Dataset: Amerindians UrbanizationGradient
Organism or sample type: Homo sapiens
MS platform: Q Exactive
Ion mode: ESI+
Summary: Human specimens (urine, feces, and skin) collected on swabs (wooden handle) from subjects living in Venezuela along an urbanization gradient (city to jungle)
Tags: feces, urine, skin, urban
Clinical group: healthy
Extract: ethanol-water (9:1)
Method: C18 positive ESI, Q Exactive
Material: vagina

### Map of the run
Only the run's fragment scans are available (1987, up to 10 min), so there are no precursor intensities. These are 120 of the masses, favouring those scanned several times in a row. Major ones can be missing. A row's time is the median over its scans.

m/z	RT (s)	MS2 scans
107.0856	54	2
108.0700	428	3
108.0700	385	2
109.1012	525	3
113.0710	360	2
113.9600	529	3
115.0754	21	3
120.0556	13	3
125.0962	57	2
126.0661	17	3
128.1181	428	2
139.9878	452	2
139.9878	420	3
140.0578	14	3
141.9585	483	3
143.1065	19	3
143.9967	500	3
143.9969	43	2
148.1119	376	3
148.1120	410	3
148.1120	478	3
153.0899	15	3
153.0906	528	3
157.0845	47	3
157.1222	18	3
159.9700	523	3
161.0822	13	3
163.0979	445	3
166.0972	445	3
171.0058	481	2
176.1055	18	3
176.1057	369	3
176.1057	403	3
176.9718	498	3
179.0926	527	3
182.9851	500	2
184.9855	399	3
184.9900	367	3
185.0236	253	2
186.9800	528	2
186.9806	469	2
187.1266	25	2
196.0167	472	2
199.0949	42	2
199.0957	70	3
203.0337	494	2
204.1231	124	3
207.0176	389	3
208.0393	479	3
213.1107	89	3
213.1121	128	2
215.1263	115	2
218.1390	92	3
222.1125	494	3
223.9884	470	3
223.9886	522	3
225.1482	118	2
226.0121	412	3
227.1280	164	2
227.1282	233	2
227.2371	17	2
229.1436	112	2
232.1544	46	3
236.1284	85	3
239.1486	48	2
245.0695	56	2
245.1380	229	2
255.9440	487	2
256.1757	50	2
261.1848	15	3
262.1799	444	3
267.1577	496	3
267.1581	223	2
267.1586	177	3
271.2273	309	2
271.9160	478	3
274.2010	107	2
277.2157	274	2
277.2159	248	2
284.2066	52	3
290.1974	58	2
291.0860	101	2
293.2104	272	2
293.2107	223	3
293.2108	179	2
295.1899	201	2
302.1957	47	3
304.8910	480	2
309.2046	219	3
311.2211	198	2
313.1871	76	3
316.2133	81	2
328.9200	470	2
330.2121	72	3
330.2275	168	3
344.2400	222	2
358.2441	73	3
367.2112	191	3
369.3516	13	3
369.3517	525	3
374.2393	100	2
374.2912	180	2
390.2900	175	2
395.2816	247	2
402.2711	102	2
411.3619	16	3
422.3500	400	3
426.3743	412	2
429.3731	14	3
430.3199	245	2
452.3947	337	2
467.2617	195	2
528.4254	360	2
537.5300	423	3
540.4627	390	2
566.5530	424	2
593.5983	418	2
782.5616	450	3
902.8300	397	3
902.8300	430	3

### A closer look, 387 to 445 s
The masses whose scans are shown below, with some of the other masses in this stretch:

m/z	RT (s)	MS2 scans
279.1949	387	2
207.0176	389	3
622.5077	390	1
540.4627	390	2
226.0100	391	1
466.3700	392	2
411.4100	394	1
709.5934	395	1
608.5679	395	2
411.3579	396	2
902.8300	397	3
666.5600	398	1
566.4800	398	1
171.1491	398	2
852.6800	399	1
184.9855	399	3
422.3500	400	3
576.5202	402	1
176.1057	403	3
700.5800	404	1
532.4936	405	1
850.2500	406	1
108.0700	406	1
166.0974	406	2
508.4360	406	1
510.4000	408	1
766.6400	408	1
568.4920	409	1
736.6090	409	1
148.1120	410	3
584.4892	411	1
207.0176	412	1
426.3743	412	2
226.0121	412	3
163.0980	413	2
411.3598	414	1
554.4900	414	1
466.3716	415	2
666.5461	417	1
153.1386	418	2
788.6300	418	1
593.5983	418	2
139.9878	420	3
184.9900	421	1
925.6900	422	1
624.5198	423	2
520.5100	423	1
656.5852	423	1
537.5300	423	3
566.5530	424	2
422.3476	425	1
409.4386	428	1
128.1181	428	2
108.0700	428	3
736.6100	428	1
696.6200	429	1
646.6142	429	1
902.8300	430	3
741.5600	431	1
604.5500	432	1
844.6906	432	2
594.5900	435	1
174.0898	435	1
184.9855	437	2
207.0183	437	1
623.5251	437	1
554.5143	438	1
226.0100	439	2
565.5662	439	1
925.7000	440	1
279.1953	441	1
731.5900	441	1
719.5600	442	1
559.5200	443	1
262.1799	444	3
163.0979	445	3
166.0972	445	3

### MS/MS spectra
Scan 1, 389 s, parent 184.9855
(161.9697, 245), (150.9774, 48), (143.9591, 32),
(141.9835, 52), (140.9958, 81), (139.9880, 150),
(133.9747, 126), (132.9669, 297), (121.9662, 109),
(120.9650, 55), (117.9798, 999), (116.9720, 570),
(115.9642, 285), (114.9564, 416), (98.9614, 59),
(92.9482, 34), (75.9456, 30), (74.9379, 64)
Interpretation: Reads as inorganic or metal-containing ion. Estimated probability 0.80.

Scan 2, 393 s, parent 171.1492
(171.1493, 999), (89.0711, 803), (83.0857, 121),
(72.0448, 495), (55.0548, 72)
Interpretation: Ion C9H19N2O+, likely [M+H]+ of C9H18N2O; structure open. Estimated probability 0.89.
Fragment ions:
m/z 171.1493 precursor
m/z 89.0711 C3H9N2O+ loss of C6H10
m/z 83.0857 C6H11+ loss of C3H8N2O
m/z 72.0448 C3H6NO+ loss of C6H13N
m/z 55.0548 C4H7+
Chance of each structure for C9H18N2O [M+H]+:
3-Cyclohexyl-1,1-dimethylurea, CN(C)C(=O)NC1CCCCC1, p=28%
something else, p=72%

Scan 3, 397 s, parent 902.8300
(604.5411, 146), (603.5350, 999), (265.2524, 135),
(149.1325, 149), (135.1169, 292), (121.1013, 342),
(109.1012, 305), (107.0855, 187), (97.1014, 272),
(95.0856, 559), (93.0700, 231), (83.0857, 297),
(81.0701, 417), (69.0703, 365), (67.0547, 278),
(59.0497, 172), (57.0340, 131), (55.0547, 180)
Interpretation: By mass alone: 149.1325 C11H17+, 135.1169 C10H15+, 109.1012 C8H13+, 107.0855 C8H11+, 97.1014 C7H13+, 95.0856 C7H11+, 93.0700 C7H9+, 83.0857 C6H11+, 81.0701 C6H9+, 69.0703 C5H9+, 67.0547 C5H7+, 59.0497 C3H7O+, 57.0340 C3H5O+, 55.0547 C4H7+.

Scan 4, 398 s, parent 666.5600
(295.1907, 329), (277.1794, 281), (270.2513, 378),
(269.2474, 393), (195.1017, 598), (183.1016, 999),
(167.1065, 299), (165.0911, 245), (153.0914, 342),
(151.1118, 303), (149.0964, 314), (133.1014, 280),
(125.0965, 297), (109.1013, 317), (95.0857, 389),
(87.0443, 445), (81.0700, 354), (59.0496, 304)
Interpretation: By mass alone: 149.0964 C10H13O+, 125.0965 C8H13O+, 109.1013 C8H13+, 95.0857 C7H11+, 87.0443 C4H7O2+, 81.0700 C6H9+, 59.0496 C3H7O+.

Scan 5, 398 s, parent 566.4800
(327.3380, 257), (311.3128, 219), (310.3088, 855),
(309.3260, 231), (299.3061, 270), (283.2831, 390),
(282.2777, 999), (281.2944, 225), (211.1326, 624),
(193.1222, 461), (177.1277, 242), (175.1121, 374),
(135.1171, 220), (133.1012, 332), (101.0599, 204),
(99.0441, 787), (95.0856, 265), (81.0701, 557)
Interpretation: By mass alone: 135.1171 C10H15+, 95.0856 C7H11+, 81.0701 C6H9+.

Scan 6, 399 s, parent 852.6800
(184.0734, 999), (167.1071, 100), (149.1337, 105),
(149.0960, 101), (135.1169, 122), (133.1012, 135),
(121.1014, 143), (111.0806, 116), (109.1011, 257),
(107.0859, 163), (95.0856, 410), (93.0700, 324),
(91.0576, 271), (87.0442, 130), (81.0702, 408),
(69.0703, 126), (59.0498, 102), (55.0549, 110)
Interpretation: Level 3: PC O-42:4 | C50H94NO7P | [M+H]+.
Fragment ions:
m/z 184.0734 C5H15NO4P+
m/z 167.1071 C10H15O2+
m/z 149.0960 C10H13O+
m/z 135.1169 C10H15+
m/z 111.0806 C7H11O+
m/z 109.1011 C8H13+
m/z 107.0859 C8H11+
m/z 95.0856 C7H11+
m/z 93.0700 C7H9+
m/z 87.0442 C4H7O2+
m/z 81.0702 C6H9+
m/z 69.0703 C5H9+
m/z 59.0498 C3H7O+
m/z 55.0549 C4H7+

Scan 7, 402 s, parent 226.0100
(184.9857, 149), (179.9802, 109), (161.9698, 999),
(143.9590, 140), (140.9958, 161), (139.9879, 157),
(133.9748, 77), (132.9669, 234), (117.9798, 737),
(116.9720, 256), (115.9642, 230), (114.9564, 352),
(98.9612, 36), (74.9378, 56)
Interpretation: Reads as inorganic or metal-containing ion. Estimated probability 0.80.

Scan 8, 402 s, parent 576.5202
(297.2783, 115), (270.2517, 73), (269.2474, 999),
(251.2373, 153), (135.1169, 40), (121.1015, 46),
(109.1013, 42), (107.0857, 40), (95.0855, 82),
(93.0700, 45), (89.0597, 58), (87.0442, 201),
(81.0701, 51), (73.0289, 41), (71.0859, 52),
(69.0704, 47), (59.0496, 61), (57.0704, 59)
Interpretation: Formula candidates: C33H70NO6+, score 0.83. The first would be C33H66O6 as [M+NH4]+. Under C33H70NO6+: assigned product ions: 297.2783 C19H37O2+, 269.2474 C17H33O2+, 251.2373 C17H31O+, 135.1169 C10H15+, 109.1013 C8H13+, 95.0855 C7H11+, 93.0700 C7H9+, 87.0442 C4H7O2+, 81.0701 C6H9+, 73.0289 C3H5O2+, 71.0859 C5H11+, 69.0704 C5H9+, 59.0496 C3H7O+, 57.0704 C4H9+.

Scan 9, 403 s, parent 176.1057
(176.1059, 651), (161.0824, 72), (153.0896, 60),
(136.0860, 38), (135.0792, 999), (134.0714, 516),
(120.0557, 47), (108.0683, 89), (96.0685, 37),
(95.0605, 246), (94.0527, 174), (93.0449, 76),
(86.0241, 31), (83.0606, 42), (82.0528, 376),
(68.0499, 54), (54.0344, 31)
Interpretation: Best ion formula, uncertain: C9H15NNaO+. Another ion of the same compound would help confirm this.

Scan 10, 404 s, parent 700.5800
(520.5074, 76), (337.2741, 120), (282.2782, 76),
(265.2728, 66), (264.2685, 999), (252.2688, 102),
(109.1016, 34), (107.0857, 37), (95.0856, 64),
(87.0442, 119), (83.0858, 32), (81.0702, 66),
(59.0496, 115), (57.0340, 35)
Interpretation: By mass alone: 95.0856 C7H11+, 87.0442 C4H7O2+, 81.0702 C6H9+, 59.0496 C3H7O+.

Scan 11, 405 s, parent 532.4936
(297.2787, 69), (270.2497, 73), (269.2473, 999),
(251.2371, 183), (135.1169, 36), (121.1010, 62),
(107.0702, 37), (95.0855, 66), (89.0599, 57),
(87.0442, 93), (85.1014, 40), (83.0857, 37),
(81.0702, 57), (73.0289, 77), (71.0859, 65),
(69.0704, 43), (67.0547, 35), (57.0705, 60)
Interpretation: Best ion formula, uncertain: C31H66NO5+. Another ion of the same compound would help confirm this. Estimated probability 0.65.
Fragment ions:
m/z 269.2473 C17H33O2+
m/z 251.2371 C17H31O+
m/z 95.0855 C7H11+
m/z 87.0442 C4H7O2+
m/z 85.1014 C6H13+
m/z 81.0702 C6H9+
m/z 73.0289 C3H5O2+
m/z 71.0859 C5H11+
m/z 69.0704 C5H9+
m/z 57.0705 C4H9+

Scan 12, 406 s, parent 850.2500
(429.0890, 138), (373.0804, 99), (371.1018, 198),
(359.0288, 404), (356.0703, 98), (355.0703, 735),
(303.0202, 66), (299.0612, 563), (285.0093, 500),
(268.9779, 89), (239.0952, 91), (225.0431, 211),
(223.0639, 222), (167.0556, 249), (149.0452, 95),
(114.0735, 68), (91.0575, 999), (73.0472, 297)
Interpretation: Reads as siloxane background ion. Estimated probability 0.95.

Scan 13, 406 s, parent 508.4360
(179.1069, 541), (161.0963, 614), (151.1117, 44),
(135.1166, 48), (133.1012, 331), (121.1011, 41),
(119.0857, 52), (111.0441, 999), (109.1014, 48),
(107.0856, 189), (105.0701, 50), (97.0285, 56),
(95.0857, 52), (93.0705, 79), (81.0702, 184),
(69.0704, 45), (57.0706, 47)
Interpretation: Ion C31H58NO4+, likely [M+NH4]+ of C31H54O4; structure open. Estimated probability 0.84.
Fragment ions:
m/z 179.1069 C11H15O2+
m/z 161.0963 C11H13O+
m/z 151.1117 C10H15O+
m/z 135.1166 C10H15+
m/z 119.0857 C9H11+
m/z 111.0441 C6H7O2+
m/z 109.1014 C8H13+
m/z 107.0856 C8H11+
m/z 105.0701 C8H9+
m/z 97.0285 C5H5O2+
m/z 95.0857 C7H11+
m/z 93.0705 C7H9+
m/z 81.0702 C6H9+
m/z 69.0704 C5H9+
m/z 57.0706 C4H9+

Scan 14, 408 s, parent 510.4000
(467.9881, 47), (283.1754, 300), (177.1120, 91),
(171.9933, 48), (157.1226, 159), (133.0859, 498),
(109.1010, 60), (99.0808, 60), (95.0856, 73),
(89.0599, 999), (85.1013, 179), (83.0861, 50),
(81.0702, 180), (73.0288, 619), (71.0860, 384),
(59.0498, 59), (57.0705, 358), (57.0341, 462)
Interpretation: Ion C26H56NO8+, likely [M+NH4]+ of C26H52O8; structure open. A better scan would help confirm this. Estimated probability 0.81.
Fragment ions:
m/z 283.1754 C12H27O7+
m/z 177.1120 C8H17O4+
m/z 157.1226 C9H17O2+
m/z 109.1010 C8H13+
m/z 99.0808 C6H11O+
m/z 95.0856 C7H11+
m/z 89.0599 C4H9O2+
m/z 85.1013 C6H13+
m/z 83.0861 C6H11+
m/z 81.0702 C6H9+
m/z 73.0288 C3H5O2+
m/z 71.0860 C5H11+
m/z 59.0498 C3H7O+
m/z 57.0705 C4H9+
m/z 57.0341 C3H5O+
Chance of each structure for C26H52O8 [M+NH4]+:
CCCCCCCCCCCCCC(=O)OCCOCCOCCOCCOCCOCCO, p=25%
something else, p=75%

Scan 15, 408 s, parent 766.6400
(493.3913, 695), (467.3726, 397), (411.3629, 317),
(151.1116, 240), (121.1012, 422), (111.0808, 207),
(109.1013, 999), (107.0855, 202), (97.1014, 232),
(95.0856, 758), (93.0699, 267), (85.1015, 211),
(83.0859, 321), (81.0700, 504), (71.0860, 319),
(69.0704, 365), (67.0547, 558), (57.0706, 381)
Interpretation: By mass alone: 111.0808 C7H11O+, 109.1013 C8H13+, 107.0855 C8H11+, 97.1014 C7H13+, 95.0856 C7H11+, 93.0699 C7H9+, 85.1015 C6H13+, 83.0859 C6H11+, 81.0700 C6H9+, 71.0860 C5H11+, 69.0704 C5H9+, 67.0547 C5H7+, 57.0706 C4H9+.

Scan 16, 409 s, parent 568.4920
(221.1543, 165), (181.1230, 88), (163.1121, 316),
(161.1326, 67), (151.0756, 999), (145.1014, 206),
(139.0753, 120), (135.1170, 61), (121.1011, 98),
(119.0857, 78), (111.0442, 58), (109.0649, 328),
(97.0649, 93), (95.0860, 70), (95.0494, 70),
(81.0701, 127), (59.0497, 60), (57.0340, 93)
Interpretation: Formula candidates: C34H66NO5+, score 0.85. The first would be C34H62O5 as [M+NH4]+. Under C34H66NO5+: assigned ions: 221.1543 C14H21O2+, 181.1230 C11H17O2+, 163.1121 C11H15O+, 161.1326 C12H17+, 151.0756 C9H11O2+, 145.1014 C11H13+, 139.0753 C8H11O2+, 135.1170 C10H15+, 119.0857 C9H11+, 111.0442 C6H7O2+, 109.0649 C7H9O+, 97.0649 C6H9O+, 95.0860 C7H11+, 95.0494 C6H7O+, 81.0701 C6H9+, 59.0497 C3H7O+, 57.0340 C3H5O+.

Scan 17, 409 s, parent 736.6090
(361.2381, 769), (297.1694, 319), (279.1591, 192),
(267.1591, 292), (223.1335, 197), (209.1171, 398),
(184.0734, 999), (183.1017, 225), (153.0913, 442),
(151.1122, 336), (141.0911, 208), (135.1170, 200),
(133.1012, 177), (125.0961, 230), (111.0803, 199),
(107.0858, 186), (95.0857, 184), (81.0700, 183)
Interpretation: By mass alone: 151.1122 C10H15O+, 135.1170 C10H15+, 107.0858 C8H11+, 95.0857 C7H11+, 81.0700 C6H9+.

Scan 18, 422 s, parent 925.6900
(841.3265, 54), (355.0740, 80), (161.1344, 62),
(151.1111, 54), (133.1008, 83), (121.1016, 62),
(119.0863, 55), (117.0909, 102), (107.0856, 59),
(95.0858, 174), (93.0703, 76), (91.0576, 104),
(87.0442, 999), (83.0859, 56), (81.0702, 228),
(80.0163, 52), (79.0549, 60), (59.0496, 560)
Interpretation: By mass alone: 119.0863 C9H11+, 107.0856 C8H11+, 95.0858 C7H11+, 93.0703 C7H9+, 87.0442 C4H7O2+, 83.0859 C6H11+, 81.0702 C6H9+, 79.0549 C6H7+, 59.0496 C3H7O+.

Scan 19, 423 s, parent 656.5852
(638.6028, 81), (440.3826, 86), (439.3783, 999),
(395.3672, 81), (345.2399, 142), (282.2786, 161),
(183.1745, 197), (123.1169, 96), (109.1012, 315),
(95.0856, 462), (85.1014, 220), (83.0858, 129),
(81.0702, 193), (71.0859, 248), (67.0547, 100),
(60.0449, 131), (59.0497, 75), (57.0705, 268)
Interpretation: Ion formula C39H78NO6+; adduct and structure open. Estimated probability 1.00. Likely class: Glycerolipids.
Fragment ions:
m/z 439.3783 C27H51O4+
m/z 282.2786 C18H36NO+
m/z 183.1745 C12H23O+
m/z 123.1169 C9H15+
m/z 109.1012 C8H13+
m/z 95.0856 C7H11+
m/z 85.1014 C6H13+
m/z 83.0858 C6H11+
m/z 81.0702 C6H9+
m/z 71.0859 C5H11+
m/z 67.0547 C5H7+
m/z 59.0497 C3H7O+
m/z 57.0705 C4H9+

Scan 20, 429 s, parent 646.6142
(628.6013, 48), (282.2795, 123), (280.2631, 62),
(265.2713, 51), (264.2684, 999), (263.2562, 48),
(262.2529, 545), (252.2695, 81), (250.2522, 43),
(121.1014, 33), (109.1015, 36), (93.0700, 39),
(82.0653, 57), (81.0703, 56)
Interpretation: Cer 42:3;O2, C42H79NO3, [M+H]+; ceramide by its class-specific fragments. Only the total of carbons and double bonds is known.
Fragment ions:
m/z 628.6013 C42H78NO2+ loss of H2O
m/z 282.2795 C18H36NO+
m/z 280.2631 C18H34NO+
m/z 264.2684 C18H34N+
m/z 262.2529 C18H32N+
m/z 252.2695 C17H34N+
m/z 250.2522 C17H32N+
m/z 82.0653 C5H8N+
m/z 81.0703 C6H9+

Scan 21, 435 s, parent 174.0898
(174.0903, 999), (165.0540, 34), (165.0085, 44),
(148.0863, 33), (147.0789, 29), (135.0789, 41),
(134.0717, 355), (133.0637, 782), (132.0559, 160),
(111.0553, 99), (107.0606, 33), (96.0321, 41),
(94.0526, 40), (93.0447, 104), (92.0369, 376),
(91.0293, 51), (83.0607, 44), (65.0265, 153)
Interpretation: Unassigned.

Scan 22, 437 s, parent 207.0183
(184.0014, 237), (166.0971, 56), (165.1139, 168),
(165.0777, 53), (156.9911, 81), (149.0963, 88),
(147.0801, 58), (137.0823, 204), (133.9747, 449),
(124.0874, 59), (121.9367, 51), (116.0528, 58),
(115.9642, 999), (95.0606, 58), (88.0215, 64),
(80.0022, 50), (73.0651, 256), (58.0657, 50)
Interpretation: Reads as inorganic or metal-containing ion. A better scan would help confirm this. Estimated probability 0.71.

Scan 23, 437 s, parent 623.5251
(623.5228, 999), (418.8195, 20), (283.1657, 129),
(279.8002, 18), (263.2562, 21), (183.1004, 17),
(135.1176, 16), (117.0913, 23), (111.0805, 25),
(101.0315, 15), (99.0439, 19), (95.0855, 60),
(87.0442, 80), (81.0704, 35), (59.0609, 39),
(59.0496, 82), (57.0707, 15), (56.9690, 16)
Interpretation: By mass alone: 135.1176 C10H15+, 117.0913 C6H13O2+, 95.0855 C7H11+, 87.0442 C4H7O2+, 81.0704 C6H9+, 59.0609 C2H7N2+, 59.0496 C3H7O+, 57.0707 C4H9+.

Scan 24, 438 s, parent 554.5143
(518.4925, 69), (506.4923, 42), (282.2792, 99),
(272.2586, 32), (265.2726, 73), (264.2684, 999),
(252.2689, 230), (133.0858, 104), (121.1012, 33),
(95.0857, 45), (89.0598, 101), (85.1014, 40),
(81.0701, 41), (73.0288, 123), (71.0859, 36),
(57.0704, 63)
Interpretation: Ion C34H68NO4+, likely [M+H]+ of C34H67NO4; structure open. Estimated probability 0.99. Likely class: Sphingolipids.
Fragment ions:
m/z 518.4925 C34H64NO2+ loss of 2 H2O
m/z 506.4923 C33H64NO2+ loss of CH4O2
m/z 282.2792 C18H36NO+
m/z 264.2684 C18H34N+
m/z 252.2689 C17H34N+
m/z 95.0857 C7H11+
m/z 85.1014 C6H13+
m/z 81.0701 C6H9+
m/z 73.0288 C3H5O2+
m/z 57.0704 C4H9+

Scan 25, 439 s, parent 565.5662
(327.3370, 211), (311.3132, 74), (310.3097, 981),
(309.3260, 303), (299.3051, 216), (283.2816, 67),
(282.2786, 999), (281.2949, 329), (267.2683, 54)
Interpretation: Likely N-[2-(hexadecanoylamino)ethyl]octadecanamide, CCCCCCCCCCCCCCCCCC(=O)NCCNC(=O)CCCCCCCCCCCCCCC or a close isomer (C36H72N2O2, [M+H]+). Estimated probability 0.73. Likely class: Fatty Acyls.
Fragment ions:
m/z 327.3370 C20H43N2O+
m/z 310.3097 C20H40NO+
m/z 309.3260 C20H41N2+
m/z 299.3051 C18H39N2O+
m/z 282.2786 C18H36NO+
m/z 281.2949 C18H37N2+
m/z 267.2683 C18H35O+

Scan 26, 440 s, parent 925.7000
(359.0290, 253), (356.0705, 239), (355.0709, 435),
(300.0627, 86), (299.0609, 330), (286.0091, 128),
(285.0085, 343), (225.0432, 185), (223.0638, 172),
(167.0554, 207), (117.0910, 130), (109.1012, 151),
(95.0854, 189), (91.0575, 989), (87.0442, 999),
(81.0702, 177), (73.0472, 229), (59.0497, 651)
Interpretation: Best ion formula, uncertain: C52H98N2O9P+.

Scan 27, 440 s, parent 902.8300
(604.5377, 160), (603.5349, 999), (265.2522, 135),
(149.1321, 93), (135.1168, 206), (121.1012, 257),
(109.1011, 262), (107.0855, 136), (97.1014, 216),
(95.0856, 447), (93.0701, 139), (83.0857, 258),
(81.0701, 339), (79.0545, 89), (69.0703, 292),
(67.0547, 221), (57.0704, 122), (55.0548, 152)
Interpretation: By mass alone: 149.1321 C11H17+, 135.1168 C10H15+, 109.1011 C8H13+, 107.0855 C8H11+, 97.1014 C7H13+, 95.0856 C7H11+, 93.0701 C7H9+, 83.0857 C6H11+, 81.0701 C6H9+, 79.0545 C6H7+, 69.0703 C5H9+, 67.0547 C5H7+, 57.0704 C4H9+, 55.0548 C4H7+.

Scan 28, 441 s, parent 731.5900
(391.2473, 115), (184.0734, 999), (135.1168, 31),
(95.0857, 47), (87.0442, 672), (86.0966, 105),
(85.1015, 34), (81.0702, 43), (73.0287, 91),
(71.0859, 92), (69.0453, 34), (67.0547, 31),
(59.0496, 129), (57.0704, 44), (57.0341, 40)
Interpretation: By mass alone: 87.0442 C4H7O2+, 86.0966 C5H12N+, 73.0287 C3H5O2+, 71.0859 C5H11+, 59.0496 C3H7O+.

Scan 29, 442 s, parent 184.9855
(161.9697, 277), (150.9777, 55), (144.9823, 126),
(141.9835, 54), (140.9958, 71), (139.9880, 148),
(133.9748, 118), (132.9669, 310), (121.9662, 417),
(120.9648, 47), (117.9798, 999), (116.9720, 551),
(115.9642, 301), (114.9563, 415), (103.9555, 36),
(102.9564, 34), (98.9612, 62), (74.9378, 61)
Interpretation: Reads as inorganic or metal-containing ion. Estimated probability 0.80.

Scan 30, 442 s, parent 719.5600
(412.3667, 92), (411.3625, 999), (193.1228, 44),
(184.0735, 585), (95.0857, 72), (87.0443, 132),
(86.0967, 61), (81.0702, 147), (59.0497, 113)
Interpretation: By mass alone: 95.0857 C7H11+, 87.0443 C4H7O2+, 86.0967 C5H12N+, 81.0702 C6H9+, 59.0497 C3H7O+.

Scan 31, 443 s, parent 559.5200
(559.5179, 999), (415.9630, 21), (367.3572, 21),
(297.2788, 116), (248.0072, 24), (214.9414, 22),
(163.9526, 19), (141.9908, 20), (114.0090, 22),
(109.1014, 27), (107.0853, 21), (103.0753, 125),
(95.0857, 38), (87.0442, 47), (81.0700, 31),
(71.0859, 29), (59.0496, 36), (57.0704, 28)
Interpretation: Best ion formula, uncertain: C36H67N2O2+. A better scan would help confirm this. Estimated probability 0.73.
Fragment ions:
m/z 559.5179 precursor
m/z 367.3572 C24H47O2+
m/z 297.2788 C19H37O2+
m/z 109.1014 C8H13+
m/z 107.0853 C8H11+
m/z 103.0753 C5H11O2+
m/z 95.0857 C7H11+
m/z 87.0442 C4H7O2+
m/z 81.0700 C6H9+
m/z 71.0859 C5H11+
m/z 59.0496 C3H7O+
m/z 57.0704 C4H9+

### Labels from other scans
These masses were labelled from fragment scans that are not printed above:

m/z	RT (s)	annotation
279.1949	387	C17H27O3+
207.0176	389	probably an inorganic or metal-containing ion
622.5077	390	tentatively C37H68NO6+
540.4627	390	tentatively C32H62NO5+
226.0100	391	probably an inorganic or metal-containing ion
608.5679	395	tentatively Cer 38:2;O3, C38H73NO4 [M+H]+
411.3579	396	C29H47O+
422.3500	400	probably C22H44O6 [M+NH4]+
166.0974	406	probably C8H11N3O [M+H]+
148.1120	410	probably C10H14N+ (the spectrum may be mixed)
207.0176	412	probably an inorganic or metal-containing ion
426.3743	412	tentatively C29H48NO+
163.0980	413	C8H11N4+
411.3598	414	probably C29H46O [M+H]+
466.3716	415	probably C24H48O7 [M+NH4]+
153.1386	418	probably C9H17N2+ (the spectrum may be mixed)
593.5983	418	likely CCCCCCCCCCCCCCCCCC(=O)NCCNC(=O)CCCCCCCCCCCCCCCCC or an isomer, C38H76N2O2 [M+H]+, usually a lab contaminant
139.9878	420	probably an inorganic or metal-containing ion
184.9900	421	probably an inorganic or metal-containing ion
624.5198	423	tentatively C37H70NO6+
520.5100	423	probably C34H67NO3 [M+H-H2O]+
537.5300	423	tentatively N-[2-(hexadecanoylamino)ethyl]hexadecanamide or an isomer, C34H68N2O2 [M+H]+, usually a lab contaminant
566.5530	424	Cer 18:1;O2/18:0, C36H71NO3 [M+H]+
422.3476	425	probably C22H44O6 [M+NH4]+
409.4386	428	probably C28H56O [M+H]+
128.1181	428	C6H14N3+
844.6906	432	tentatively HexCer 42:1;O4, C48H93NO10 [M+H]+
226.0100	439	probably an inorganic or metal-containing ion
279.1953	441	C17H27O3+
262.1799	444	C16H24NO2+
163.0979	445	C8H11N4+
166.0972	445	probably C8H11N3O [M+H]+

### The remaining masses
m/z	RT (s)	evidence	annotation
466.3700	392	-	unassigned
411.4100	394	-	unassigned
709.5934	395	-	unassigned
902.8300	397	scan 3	unassigned
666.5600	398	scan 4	unassigned
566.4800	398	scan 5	unassigned
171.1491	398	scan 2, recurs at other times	probably C9H18N2O [M+H]+ (perhaps background, or a peak's tail)
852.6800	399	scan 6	PC O-42:4, C50H94NO7P [M+H]+
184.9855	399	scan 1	probably an inorganic or metal-containing ion
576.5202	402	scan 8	unassigned
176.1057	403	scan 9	tentatively C9H15NNaO+
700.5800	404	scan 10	unassigned
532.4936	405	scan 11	tentatively C31H66NO5+
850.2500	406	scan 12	probably a siloxane background ion
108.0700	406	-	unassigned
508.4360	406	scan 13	probably C31H54O4 [M+NH4]+
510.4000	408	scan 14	probably C26H52O8 [M+NH4]+
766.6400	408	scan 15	unassigned
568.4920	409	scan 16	unassigned
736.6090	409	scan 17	unassigned
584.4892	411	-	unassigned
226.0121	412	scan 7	probably an inorganic or metal-containing ion
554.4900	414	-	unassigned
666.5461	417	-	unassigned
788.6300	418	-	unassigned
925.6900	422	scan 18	unassigned
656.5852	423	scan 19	C39H78NO6+
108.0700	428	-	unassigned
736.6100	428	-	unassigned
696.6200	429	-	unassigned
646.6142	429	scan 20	Cer 42:3;O2, C42H79NO3 [M+H]+
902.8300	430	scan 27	unassigned
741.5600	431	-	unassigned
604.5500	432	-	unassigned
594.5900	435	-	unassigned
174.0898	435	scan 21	unassigned
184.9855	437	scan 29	probably an inorganic or metal-containing ion
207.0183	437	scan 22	probably an inorganic or metal-containing ion
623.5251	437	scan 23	unassigned
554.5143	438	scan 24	probably C34H67NO4 [M+H]+
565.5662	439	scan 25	likely N-[2-(hexadecanoylamino)ethyl]octadecanamide or an isomer, C36H72N2O2 [M+H]+, usually a lab contaminant
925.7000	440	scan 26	tentatively C52H98N2O9P+
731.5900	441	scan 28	unassigned
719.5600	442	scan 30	unassigned
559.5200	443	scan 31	tentatively C36H67N2O2+